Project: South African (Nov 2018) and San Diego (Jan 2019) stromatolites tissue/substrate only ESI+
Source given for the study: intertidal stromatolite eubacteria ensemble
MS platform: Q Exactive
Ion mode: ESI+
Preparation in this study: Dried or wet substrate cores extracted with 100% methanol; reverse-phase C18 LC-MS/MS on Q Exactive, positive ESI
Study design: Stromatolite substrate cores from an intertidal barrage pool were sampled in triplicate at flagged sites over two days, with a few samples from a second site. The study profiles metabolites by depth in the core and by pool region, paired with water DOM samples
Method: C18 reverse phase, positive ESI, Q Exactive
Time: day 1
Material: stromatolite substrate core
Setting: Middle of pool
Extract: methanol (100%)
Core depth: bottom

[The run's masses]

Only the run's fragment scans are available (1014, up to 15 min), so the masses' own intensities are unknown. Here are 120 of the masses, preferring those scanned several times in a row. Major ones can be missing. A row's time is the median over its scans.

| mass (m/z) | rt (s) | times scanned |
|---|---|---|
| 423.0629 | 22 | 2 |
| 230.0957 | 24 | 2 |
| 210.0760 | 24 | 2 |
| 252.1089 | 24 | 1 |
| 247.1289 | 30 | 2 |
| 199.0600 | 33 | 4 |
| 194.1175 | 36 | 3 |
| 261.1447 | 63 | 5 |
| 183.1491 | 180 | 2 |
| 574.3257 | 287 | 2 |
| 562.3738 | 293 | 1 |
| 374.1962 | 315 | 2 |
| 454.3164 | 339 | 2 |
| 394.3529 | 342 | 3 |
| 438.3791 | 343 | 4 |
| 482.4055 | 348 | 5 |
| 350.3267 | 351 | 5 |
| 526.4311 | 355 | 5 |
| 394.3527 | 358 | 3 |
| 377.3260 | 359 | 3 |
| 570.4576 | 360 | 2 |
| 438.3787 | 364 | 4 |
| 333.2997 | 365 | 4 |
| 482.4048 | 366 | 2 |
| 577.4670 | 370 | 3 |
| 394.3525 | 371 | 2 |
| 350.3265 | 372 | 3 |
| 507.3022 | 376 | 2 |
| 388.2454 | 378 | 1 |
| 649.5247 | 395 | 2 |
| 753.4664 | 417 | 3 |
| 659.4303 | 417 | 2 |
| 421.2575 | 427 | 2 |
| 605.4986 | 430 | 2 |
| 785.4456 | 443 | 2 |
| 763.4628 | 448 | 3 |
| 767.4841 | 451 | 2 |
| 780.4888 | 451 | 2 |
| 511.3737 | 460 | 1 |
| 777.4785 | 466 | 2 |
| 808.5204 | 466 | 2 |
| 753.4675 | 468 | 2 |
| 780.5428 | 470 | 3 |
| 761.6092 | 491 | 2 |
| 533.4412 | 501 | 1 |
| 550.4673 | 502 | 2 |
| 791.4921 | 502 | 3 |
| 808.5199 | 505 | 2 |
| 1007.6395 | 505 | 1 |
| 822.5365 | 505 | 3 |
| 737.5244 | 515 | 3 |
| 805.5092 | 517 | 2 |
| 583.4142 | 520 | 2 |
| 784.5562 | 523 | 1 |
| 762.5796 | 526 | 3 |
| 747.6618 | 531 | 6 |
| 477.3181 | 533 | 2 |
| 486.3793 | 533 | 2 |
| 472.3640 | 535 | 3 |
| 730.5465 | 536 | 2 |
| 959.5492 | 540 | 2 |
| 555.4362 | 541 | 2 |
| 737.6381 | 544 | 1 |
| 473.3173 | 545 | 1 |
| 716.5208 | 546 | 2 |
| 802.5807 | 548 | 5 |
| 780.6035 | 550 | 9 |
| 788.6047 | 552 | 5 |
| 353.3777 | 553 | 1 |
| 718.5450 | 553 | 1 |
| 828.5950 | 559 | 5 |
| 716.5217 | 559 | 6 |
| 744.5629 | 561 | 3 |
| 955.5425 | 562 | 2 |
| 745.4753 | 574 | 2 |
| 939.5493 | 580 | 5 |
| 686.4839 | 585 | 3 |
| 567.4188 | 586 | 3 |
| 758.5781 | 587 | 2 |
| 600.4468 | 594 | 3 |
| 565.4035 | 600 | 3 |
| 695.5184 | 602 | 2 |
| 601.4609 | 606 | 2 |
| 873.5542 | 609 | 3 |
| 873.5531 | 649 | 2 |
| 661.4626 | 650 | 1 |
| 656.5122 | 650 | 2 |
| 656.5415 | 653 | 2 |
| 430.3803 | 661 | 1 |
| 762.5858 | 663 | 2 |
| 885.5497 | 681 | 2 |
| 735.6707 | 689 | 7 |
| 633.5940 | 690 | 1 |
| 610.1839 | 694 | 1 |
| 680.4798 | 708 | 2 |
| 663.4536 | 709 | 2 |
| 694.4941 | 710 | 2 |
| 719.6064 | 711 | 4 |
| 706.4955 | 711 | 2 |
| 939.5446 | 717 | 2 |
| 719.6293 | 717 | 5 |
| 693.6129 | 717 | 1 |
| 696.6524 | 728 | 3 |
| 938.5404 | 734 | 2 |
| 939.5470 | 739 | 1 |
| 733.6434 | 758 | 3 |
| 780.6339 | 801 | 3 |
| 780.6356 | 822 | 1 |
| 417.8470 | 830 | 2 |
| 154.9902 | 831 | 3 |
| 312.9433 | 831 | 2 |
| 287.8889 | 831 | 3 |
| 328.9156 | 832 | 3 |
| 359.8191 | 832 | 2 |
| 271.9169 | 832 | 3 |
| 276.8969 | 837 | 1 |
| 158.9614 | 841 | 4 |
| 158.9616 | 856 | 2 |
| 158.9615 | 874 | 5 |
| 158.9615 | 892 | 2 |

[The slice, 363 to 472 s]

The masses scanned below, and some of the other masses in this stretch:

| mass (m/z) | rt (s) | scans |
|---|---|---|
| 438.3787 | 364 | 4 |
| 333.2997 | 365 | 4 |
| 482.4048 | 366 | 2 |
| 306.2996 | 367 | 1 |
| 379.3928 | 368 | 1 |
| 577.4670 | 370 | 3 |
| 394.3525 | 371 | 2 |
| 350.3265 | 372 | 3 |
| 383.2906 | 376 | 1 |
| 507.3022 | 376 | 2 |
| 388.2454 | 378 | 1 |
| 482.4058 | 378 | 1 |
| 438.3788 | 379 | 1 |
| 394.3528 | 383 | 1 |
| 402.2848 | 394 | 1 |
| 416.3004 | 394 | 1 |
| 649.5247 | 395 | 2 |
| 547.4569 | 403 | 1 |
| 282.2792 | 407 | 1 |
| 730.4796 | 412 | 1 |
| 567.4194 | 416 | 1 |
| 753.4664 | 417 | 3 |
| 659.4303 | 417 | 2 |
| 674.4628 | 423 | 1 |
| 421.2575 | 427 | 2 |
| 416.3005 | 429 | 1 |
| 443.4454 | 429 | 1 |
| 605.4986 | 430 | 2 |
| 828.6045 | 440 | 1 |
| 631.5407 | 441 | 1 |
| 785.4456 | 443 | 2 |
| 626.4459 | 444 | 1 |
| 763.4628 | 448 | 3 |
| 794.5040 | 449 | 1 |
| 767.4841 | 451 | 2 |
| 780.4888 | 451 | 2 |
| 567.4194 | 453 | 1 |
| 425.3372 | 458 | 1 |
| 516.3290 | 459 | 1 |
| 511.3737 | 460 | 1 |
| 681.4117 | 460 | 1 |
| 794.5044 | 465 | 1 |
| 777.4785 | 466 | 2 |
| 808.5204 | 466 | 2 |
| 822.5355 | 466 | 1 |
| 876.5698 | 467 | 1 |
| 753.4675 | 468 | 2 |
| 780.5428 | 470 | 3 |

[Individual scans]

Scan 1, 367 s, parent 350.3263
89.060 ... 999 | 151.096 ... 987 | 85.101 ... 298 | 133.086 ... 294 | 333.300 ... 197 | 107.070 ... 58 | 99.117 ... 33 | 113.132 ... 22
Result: [M+NH4]+ of C19H40O4; a weak lead is 2-[2-(2-tridecoxyethoxy)ethoxy]ethanol, CCCCCCCCCCCCCOCCOCCOCCO or something close to it. Class: Organooxygen compounds.
Annotated peaks: 85.101 C6H13+ | 107.070 C4H11O3+ | 151.096 C6H15O4+ | 333.300 C19H41O4+ loss of NH3

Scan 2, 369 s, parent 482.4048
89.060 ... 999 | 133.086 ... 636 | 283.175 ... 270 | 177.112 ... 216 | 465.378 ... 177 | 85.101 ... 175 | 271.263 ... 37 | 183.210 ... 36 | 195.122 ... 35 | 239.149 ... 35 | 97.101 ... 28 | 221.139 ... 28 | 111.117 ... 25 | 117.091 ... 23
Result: C25H56NO7+; most likely C25H52O7 as [M+NH4]+. No structure assigned. Class: Organooxygen compounds.
Annotated peaks: 85.101 C6H13+ | 283.175 C12H27O7+ | 465.378 C25H53O7+ loss of NH3
Structure candidates for C25H52O7 [M+NH4]+, most likely first: 27% CCCCCCCCCCCCCOCCOCCOCCOCCOCCOCCO | 8% CCCCCCCCCCCC(C)OCCOCCOCCOCCOCCOCCO (in silico) | 65% something else

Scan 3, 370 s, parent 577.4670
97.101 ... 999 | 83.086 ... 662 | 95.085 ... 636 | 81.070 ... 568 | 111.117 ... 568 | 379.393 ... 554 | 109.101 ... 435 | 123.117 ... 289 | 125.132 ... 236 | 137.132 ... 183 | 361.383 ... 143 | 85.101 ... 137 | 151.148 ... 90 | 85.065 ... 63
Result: Likely CC(O)CCCCCCCCCCCCCCCCCCCCCC(O)CCOC1OC(CO)C(O)C(O)C1O or a close isomer (C32H64O8, [M+H]+). Class: Fatty Acyls.
Annotated peaks: 81.070 C6H9+ | 83.086 C6H11+ | 85.065 C5H9O+ | 85.101 C6H13+ | 95.085 C7H11+ | 97.101 C7H13+ | 109.101 C8H13+ | 111.117 C8H15+ | 123.117 C9H15+ | 125.132 C9H17+ | 137.132 C10H17+ | 151.148 C11H19+ | 379.393 C26H51O+

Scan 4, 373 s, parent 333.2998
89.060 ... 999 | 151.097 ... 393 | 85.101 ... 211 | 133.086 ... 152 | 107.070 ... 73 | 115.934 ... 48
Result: [M+H]+ of C19H40O4; a weak lead is 2-[2-(2-tridecoxyethoxy)ethoxy]ethanol, CCCCCCCCCCCCCOCCOCCOCCO or something close to it. Class: Organooxygen compounds.
Annotated peaks: 85.101 C6H13+ | 107.070 C4H11O3+ | 151.097 C6H15O4+

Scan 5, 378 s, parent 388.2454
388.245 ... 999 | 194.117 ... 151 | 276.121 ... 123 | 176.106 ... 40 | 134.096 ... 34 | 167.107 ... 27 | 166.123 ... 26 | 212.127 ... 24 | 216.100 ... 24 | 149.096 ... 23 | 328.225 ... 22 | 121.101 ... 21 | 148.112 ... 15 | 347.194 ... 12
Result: C21H35NNaO4+; most likely C21H35NO4 as [M+Na]+. No structure assigned. Another ion of the same compound would help confirm this.
Annotated peaks: 121.101 C9H13+ | 134.096 C9H12N+ | 148.112 C10H14N+ | 149.096 C10H13O+ | 166.123 C10H16NO+ | 167.107 C10H15O2+ | 176.106 C11H14NO+ | 194.117 C11H16NO2+ | 216.100 C11H15NNaO2+ | 276.121 C13H19NNaO4+ | 328.225 C19H31NNaO2+ loss of C2H4O2 | 388.245 C21H35NNaO4+ precursor

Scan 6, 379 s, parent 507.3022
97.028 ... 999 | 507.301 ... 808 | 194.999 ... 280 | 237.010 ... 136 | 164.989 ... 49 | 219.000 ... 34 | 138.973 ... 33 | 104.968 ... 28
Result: Small ions: 97.028 C5H5O2+. Tentative formulas, best first: C22H43N4O9+, score 0.18. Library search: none.

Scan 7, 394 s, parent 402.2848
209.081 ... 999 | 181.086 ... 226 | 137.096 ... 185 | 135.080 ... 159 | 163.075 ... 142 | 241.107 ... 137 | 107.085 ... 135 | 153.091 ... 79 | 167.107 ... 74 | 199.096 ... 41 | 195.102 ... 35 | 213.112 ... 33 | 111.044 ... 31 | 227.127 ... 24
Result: Best ion formula, uncertain: C21H40NO6+.
Annotated peaks: 107.085 C8H11+ | 135.080 C9H11O+ | 137.096 C9H13O+ | 153.091 C9H13O2+ | 163.075 C10H11O2+ | 167.107 C10H15O2+ | 181.086 C10H13O3+ | 199.096 C10H15O4+ | 209.081 C11H13O4+

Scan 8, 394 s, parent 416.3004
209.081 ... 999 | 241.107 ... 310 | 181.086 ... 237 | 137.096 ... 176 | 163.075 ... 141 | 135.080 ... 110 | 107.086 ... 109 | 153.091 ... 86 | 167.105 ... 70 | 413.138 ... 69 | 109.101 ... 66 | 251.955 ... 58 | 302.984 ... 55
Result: Best ion formula, uncertain: C22H42NO6+. This spectrum alone may not be enough to confirm it.
Annotated peaks: 107.086 C8H11+ | 109.101 C8H13+ | 135.080 C9H11O+ | 137.096 C9H13O+ | 153.091 C9H13O2+ | 163.075 C10H11O2+ | 181.086 C10H13O3+ | 209.081 C11H13O4+

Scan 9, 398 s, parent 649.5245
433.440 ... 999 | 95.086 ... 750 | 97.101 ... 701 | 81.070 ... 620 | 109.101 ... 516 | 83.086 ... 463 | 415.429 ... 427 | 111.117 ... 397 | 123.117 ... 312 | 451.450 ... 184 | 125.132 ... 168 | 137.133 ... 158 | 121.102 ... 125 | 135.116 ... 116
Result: Composition C36H73O9+; not identified further. Class: Fatty Acyls.
Annotated peaks: 81.070 C6H9+ | 83.086 C6H11+ | 95.086 C7H11+ | 97.101 C7H13+ | 109.101 C8H13+ | 111.117 C8H15+ | 121.102 C9H13+ | 123.117 C9H15+ | 125.132 C9H17+ | 135.116 C10H15+ | 137.133 C10H17+ | 451.450 C30H59O2+

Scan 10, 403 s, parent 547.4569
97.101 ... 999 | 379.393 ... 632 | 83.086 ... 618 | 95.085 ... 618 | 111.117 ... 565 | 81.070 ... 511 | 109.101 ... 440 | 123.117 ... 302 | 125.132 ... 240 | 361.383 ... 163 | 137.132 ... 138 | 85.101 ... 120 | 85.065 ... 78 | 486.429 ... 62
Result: Best ion formula, uncertain: C31H63O7+.
Annotated peaks: 81.070 C6H9+ | 83.086 C6H11+ | 85.065 C5H9O+ | 85.101 C6H13+ | 95.085 C7H11+ | 97.101 C7H13+ | 109.101 C8H13+ | 111.117 C8H15+ | 123.117 C9H15+ | 125.132 C9H17+ | 137.132 C10H17+ | 379.393 C26H51O+

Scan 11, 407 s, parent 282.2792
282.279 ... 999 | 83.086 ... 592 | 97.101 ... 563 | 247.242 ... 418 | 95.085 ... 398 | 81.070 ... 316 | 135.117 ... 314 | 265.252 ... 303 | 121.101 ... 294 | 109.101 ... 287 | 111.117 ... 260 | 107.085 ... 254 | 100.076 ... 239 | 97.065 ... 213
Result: Tentatively the lipid FA 18:1 amide (C18H35NO, [M+H]+).
Annotated peaks: 81.070 C6H9+ | 83.086 C6H11+ | 95.085 C7H11+ | 97.065 C6H9O+ | 97.101 C7H13+ | 100.076 C5H10NO+ | 107.085 C8H11+ | 109.101 C8H13+ | 111.117 C8H15+ | 121.101 C9H13+ | 135.117 C10H15+ | 247.242 C18H31+ loss of H2O + NH3 | 265.252 C18H33O+ loss of NH3 | 282.279 C18H36NO+ precursor

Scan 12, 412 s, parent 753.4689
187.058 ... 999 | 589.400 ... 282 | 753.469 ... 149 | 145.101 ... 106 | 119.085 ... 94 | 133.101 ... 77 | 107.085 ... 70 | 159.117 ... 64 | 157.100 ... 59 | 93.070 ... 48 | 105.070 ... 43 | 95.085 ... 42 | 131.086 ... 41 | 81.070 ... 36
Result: C46H66NaO7+; most likely C46H66O7 as [M+Na]+. No structure assigned. Class: Prenol lipids.
Annotated peaks: 93.070 C7H9+ | 95.085 C7H11+ | 105.070 C8H9+ | 107.085 C8H11+ | 119.085 C9H11+ | 131.086 C10H11+ | 133.101 C10H13+ | 145.101 C11H13+ | 157.100 C12H13+ | 159.117 C12H15+ | 187.058 C6H12NaO5+ | 589.400 C40H54NaO2+ | 753.469 C46H66NaO7+ precursor
Structure candidates for C46H66O7 [M+Na]+, most likely first: 16% Myxoxanthophyll, CC(C=CC=C(C)C=CC=C(C)C=CC(OC1OC(C)C(O)C(O)C1O)C(C)(C)O)=CC=CC=C(C)C=CC=C(C)C=CC1=C(C)CC(O)CC1(C)C | 84% something else

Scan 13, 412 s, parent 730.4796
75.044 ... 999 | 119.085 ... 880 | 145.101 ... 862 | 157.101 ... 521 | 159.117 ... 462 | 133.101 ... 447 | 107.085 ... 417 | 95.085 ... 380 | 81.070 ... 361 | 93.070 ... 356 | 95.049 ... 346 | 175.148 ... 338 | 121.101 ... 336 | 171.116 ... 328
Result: Small ions: 171.116 C13H15+, 159.117 C12H15+, 157.101 C12H13+, 145.101 C11H13+, 133.101 C10H13+, 121.101 C9H13+, 119.085 C9H11+, 107.085 C8H11+, 95.085 C7H11+, 95.049 C6H7O+, 93.070 C7H9+, 81.070 C6H9+, 75.044 C3H7O2+. Tentative formulas, best first: C42H69NO7P+, score 0.38. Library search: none.

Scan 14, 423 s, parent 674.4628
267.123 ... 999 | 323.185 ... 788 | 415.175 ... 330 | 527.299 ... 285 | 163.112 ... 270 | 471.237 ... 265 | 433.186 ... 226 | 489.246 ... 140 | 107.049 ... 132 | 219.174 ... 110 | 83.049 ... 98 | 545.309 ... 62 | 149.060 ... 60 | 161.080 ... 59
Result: Likely CC(C)(C)c1cc(CCC(=O)OCC(CO)(CO)COC(=O)CCc2cc(C(C)(C)C)c(O)c(C(C)(C)C)c2)cc(C(C)(C)C)c1O (C39H60O8, [M+NH4]+). Class: Benzene and substituted derivatives.
Annotated peaks: 83.049 C5H7O+ | 107.049 C7H7O+ hydroxybenzyl | 149.060 C9H9O2+ | 161.080 C7H13O4+ | 163.112 C11H15O+ | 219.174 C15H23O+ from *Cc1cc(C(C)(C)C)c(O)c(C(C)(C)C)c1 | 267.123 C14H19O5+ | 323.185 C18H27O5+ | 433.186 C23H29O8+ | 545.309 C31H45O8+
Structure candidates for C39H60O8 [M+NH4]+, most likely first: 77% CC(C)(C)c1cc(CCC(=O)OCC(CO)(CO)COC(=O)CCc2cc(C(C)(C)C)c(O)c(C(C)(C)C)c2)cc(C(C)(C)C)c1O | 23% something else

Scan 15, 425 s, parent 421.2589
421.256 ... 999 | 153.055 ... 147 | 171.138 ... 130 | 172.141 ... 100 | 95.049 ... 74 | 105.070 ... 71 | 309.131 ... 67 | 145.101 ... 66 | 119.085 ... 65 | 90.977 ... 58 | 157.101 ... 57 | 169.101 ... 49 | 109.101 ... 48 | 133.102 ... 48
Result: Small ions: 171.138 C10H19O2+, 169.101 C13H13+, 157.101 C12H13+, 153.055 C8H9O3+, 145.101 C11H13+, 133.102 C10H13+, 119.085 C9H11+, 109.101 C8H13+, 105.070 C8H9+, 95.049 C6H7O+. No formula scored well. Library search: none.

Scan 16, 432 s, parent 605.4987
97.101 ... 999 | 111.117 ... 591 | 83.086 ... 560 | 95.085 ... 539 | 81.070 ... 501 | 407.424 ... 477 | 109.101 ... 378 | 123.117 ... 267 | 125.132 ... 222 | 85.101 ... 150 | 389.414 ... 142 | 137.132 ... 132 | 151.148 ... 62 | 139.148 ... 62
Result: [M+H]+ of C34H68O8; a weak lead is CC(O)CCCCCCCCCCCCCCCCCCCCCCCC(O)CCOC1OC(CO)C(O)C(O)C1O or something close to it. Class: Fatty Acyls.
Annotated peaks: 81.070 C6H9+ | 83.086 C6H11+ | 85.101 C6H13+ | 95.085 C7H11+ | 97.101 C7H13+ | 109.101 C8H13+ | 111.117 C8H15+ | 123.117 C9H15+ | 125.132 C9H17+ | 137.132 C10H17+ | 139.148 C10H19+ | 151.148 C11H19+ | 407.424 C28H55O+

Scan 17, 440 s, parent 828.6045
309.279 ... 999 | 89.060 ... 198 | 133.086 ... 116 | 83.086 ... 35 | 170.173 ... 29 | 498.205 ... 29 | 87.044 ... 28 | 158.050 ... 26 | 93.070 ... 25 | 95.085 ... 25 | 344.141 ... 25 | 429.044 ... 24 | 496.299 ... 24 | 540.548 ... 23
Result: [M+NH4]+ of C42H82O14; a weak lead is CCCCCCCCC=CCCCCCCCC(=O)OCCOCCOCCOCCOCCOCCOCCOCCOCCOCCOCCOCCO or something close to it.
Annotated peaks: 89.060 C4H9O2+ | 133.086 C6H13O3+ | 309.279 C20H37O2+

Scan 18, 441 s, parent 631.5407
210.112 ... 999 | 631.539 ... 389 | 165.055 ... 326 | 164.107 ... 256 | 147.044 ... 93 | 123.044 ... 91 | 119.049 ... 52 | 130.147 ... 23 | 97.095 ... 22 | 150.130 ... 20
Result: Small ions: 164.107 C10H14NO+, 123.044 C7H7O2+. No formula scored well. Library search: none.

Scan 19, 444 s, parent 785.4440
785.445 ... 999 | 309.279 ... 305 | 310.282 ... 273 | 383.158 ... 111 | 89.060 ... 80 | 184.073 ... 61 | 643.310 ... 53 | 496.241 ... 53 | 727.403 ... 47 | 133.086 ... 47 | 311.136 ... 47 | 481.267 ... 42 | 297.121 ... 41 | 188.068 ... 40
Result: C43H62N4NaO8+; most likely C43H62N4O8 as [M+Na]+. No structure assigned. Another ion of the same compound would help confirm this.
Annotated peaks: 188.068 C9H11NNaO2+ | 297.121 C15H18N2NaO3+ | 309.279 C20H37O2+ | 310.282 C16H37N3NaO+ | 496.241 C25H35N3NaO6+ | 643.310 C34H44N4NaO7+ | 785.445 C43H62N4NaO8+ precursor

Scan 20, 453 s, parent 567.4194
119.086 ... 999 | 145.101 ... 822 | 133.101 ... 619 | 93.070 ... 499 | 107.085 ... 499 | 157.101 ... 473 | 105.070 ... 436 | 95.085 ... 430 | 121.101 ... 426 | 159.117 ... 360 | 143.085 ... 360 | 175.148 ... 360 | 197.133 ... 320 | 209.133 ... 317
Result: C40H55O2+; most likely C40H54O2 as [M+H]+. No structure assigned. Class: Prenol lipids.
Annotated peaks: 93.070 C7H9+ | 95.085 C7H11+ | 105.070 C8H9+ | 107.085 C8H11+ | 119.086 C9H11+ | 121.101 C9H13+ | 133.101 C10H13+ | 143.085 C11H11+ | 145.101 C11H13+ | 157.101 C12H13+ | 159.117 C12H15+ | 175.148 C13H19+ | 197.133 C15H17+ | 209.133 C16H17+
Structure candidates for C40H54O2 [M+H]+, most likely first: 11% Diatoxanthin, CC(C#CC1=C(C)CC(O)CC1(C)C)=CC=CC(C)=CC=CC=C(C)C=CC=C(C)C=CC1=C(C)CC(O)CC1(C)C | 89% something else

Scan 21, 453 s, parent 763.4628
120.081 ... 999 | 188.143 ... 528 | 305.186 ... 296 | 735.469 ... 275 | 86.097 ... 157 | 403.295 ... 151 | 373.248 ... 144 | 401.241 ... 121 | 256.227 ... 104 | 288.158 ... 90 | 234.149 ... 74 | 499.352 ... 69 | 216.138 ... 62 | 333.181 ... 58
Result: C43H63N4O8+; most likely C43H62N4O8 as [M+H]+. No structure assigned. Class: Peptidomimetics.
Annotated peaks: 86.097 C5H12N+ | 120.081 C8H10N+ | 188.143 C13H18N+ | 216.138 C14H18NO+ | 234.149 C14H20NO2+ | 256.227 C15H30NO2+ | 288.158 C17H22NO3+ | 305.186 C17H25N2O3+ | 333.181 C18H25N2O4+ | 373.248 C22H33N2O3+ | 401.241 C20H35NO7+• | 403.295 C24H39N2O3+ | 499.352 C30H47N2O4+ | 735.469 C42H63N4O7+ loss of CO

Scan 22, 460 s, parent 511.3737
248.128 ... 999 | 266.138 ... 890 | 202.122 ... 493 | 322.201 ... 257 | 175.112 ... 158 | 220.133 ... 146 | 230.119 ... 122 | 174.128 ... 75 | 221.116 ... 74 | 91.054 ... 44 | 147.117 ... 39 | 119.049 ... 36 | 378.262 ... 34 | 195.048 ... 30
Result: Tentative formulas, best first: C28H51N2O6+, score 0.85. Assuming C28H51N2O6+: fragments: 322.201 C18H28NO4+, 266.138 C14H20NO4+, 248.128 C14H18NO3+, 221.116 C13H17O3+, 220.133 C13H18NO2+, 202.122 C13H16NO+, 175.112 C12H15O+, 174.128 C12H16N+, 91.054 C7H7+. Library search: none.

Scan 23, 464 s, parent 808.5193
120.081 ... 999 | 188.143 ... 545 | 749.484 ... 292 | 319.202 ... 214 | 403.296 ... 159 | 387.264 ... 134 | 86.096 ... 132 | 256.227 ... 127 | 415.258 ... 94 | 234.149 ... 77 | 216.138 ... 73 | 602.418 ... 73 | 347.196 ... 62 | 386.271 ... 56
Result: Small ions: 120.081 C8H10N+, 86.096 C5H12N+. Possible markers: 120.081 (phenylalanine immonium). No formula scored well. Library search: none.

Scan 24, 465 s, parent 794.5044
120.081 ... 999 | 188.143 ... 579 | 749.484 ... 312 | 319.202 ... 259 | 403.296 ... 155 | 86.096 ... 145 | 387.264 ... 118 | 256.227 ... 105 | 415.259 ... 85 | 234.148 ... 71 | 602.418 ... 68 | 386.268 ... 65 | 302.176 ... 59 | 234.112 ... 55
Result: C44H68N5O8+; most likely C44H64N4O8 as [M+NH4]+. No structure assigned.
Annotated peaks: 86.096 C5H12N+ | 120.081 C8H10N+ | 188.143 C13H18N+ | 234.112 C13H16NO3+ | 234.148 C14H20NO2+ | 256.227 C15H30NO2+ | 302.176 C18H24NO3+ | 319.202 C18H27N2O3+ | 386.268 C24H36NO3+ | 387.264 C23H35N2O3+ | 403.296 C24H39N2O3+ | 415.259 C24H35N2O4+ | 749.484 C43H65N4O7+ loss of CH3NO

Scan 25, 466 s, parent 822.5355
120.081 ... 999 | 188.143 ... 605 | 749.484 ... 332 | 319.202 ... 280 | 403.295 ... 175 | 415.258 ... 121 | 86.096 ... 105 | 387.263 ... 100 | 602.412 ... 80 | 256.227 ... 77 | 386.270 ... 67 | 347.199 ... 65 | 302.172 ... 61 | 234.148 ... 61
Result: Small ions: 120.081 C8H10N+, 86.096 C5H12N+. Possible markers: 120.081 (phenylalanine immonium). No formula scored well. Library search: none.

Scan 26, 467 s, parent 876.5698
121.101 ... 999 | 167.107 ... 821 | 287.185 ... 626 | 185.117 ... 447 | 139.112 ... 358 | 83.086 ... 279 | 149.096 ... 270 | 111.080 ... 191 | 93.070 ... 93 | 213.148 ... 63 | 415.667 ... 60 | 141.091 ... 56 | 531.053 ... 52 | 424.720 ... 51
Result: Best ion formula, uncertain: C45H82NO15+.
Annotated peaks: 83.086 C6H11+ | 93.070 C7H9+ | 111.080 C7H11O+ | 121.101 C9H13+ | 139.112 C9H15O+ | 141.091 C8H13O2+ | 149.096 C10H13O+ | 167.107 C10H15O2+ | 185.117 C10H17O3+ | 213.148 C12H21O3+ | 287.185 C15H27O5+

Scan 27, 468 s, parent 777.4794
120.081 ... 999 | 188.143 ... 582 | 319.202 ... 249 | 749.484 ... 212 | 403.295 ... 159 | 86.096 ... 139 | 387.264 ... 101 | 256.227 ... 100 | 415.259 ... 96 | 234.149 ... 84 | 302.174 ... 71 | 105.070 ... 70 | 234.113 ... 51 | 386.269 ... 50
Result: Elutes with scan 24, and the two masses fit one molecule, C44H64N4O8, as [M+NH4]+ there and [M+H]+ here. That would make the ion C44H65N4O8+.
Annotated peaks: 86.096 C5H12N+ | 105.070 C8H9+ | 120.081 C8H10N+ | 188.143 C13H18N+ | 234.113 C13H16NO3+ | 234.149 C14H20NO2+ | 256.227 C15H30NO2+ | 302.174 C18H24NO3+ | 319.202 C18H27N2O3+ | 386.269 C24H36NO3+ | 387.264 C23H35N2O3+ | 403.295 C24H39N2O3+ | 415.259 C24H35N2O4+ | 749.484 C43H65N4O7+ loss of CO

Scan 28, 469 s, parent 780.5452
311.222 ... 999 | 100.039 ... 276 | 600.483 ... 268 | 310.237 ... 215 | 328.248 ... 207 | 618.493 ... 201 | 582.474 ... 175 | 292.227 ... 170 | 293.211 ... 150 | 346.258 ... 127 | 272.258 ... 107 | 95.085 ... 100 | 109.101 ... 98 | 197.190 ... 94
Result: Neutral losses: C6H10O5 to 618.493, C6H12O6 to 600.483. Small ions: 109.101 C8H13+, 100.039 C4H6NO2+, 95.085 C7H11+. No formula scored well. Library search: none.

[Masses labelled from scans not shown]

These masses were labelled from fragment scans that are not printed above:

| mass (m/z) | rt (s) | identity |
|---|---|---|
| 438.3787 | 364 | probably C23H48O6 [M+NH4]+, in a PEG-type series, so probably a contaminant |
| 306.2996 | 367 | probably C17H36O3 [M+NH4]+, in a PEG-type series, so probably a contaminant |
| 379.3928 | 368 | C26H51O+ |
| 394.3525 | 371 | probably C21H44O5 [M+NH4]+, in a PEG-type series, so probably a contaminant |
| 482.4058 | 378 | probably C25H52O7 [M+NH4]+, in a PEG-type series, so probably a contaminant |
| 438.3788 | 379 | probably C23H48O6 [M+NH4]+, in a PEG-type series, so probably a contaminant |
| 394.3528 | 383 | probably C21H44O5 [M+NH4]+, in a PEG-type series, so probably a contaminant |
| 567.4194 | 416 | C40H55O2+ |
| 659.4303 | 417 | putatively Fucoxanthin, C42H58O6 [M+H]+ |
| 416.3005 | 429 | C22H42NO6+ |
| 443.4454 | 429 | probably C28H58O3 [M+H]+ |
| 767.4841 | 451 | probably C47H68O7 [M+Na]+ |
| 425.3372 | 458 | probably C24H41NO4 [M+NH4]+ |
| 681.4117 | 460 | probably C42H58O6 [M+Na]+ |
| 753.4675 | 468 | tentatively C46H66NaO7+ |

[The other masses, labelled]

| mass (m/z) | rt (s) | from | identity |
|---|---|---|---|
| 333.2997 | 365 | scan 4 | tentatively 2-[2-(2-tridecoxyethoxy)ethoxy]ethanol or an isomer, C19H40O4 [M+H]+, usually a lab contaminant |
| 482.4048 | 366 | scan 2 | probably C25H52O7 [M+NH4]+, in a PEG-type series, so probably a contaminant |
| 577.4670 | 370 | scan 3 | likely CC(O)CCCCCCCCCCCCCCCCCCCCCC(O)CCOC1OC(CO)C(O)C(O)C1O or an isomer, C32H64O8 [M+H]+ |
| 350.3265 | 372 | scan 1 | tentatively 2-[2-(2-tridecoxyethoxy)ethoxy]ethanol or an isomer, C19H40O4 [M+NH4]+, usually a lab contaminant |
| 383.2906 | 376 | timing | probably [M+NH4]+ of the molecule that gives 388.2454 (C21H35NO4) |
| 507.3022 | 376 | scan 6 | unknown |
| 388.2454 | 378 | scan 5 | probably C21H35NO4 [M+Na]+ |
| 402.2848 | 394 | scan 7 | tentatively C21H40NO6+ |
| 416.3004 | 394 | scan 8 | tentatively C22H42NO6+ |
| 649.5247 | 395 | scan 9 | C36H73O9+ |
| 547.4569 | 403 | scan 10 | tentatively C31H63O7+ |
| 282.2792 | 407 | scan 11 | tentatively FA 18:1 amide, C18H35NO [M+H]+, usually a lab contaminant |
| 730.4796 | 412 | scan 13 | unknown |
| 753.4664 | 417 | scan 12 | probably C46H66O7 [M+Na]+ |
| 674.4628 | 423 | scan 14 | likely CC(C)(C)c1cc(CCC(=O)OCC(CO)(CO)COC(=O)CCc2cc(C(C)(C)C)c(O)c(C(C)(C)C)c2)cc(C(C)(C)C)c1O, C39H60O8 [M+NH4]+, usually a lab contaminant |
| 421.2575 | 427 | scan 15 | unknown |
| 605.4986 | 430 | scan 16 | tentatively CC(O)CCCCCCCCCCCCCCCCCCCCCCCC(O)CCOC1OC(CO)C(O)C(O)C1O or an isomer, C34H68O8 [M+H]+ |
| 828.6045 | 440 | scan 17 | tentatively CCCCCCCCC=CCCCCCCCC(=O)OCCOCCOCCOCCOCCOCCOCCOCCOCCOCCOCCOCCO or an isomer, C42H82O14 [M+NH4]+, usually a lab contaminant |
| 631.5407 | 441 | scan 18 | unknown |
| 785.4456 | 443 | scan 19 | probably C43H62N4O8 [M+Na]+ |
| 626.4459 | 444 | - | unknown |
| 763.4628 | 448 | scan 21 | probably C43H62N4O8 [M+H]+ |
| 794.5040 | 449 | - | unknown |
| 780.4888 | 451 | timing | probably [M+NH4]+ of the molecule that gives 763.4628 (C43H62N4O8) |
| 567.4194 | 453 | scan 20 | probably C40H54O2 [M+H]+ |
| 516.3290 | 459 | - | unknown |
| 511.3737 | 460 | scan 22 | unknown |
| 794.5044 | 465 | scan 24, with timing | probably [M+NH4]+ of the molecule that gives 777.4785 (C44H64N4O8) |
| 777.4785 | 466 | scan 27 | probably C44H64N4O8 [M+H]+ |
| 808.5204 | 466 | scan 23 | unknown |
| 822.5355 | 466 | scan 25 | unknown |
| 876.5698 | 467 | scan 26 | tentatively C45H82NO15+ |
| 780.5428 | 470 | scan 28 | unknown |

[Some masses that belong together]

- At 378 s, 2 masses probably come from one molecule, C21H35NO4: 388.2454 [M+Na]+ and 383.2906 [M+NH4]+.
- At 448 s, 2 masses probably come from one molecule, C43H62N4O8: 763.4628 [M+H]+ and 780.4888 [M+NH4]+.
- At 466 s, 2 masses probably come from one molecule, C44H64N4O8: 777.4785 [M+H]+ and 794.5044 [M+NH4]+.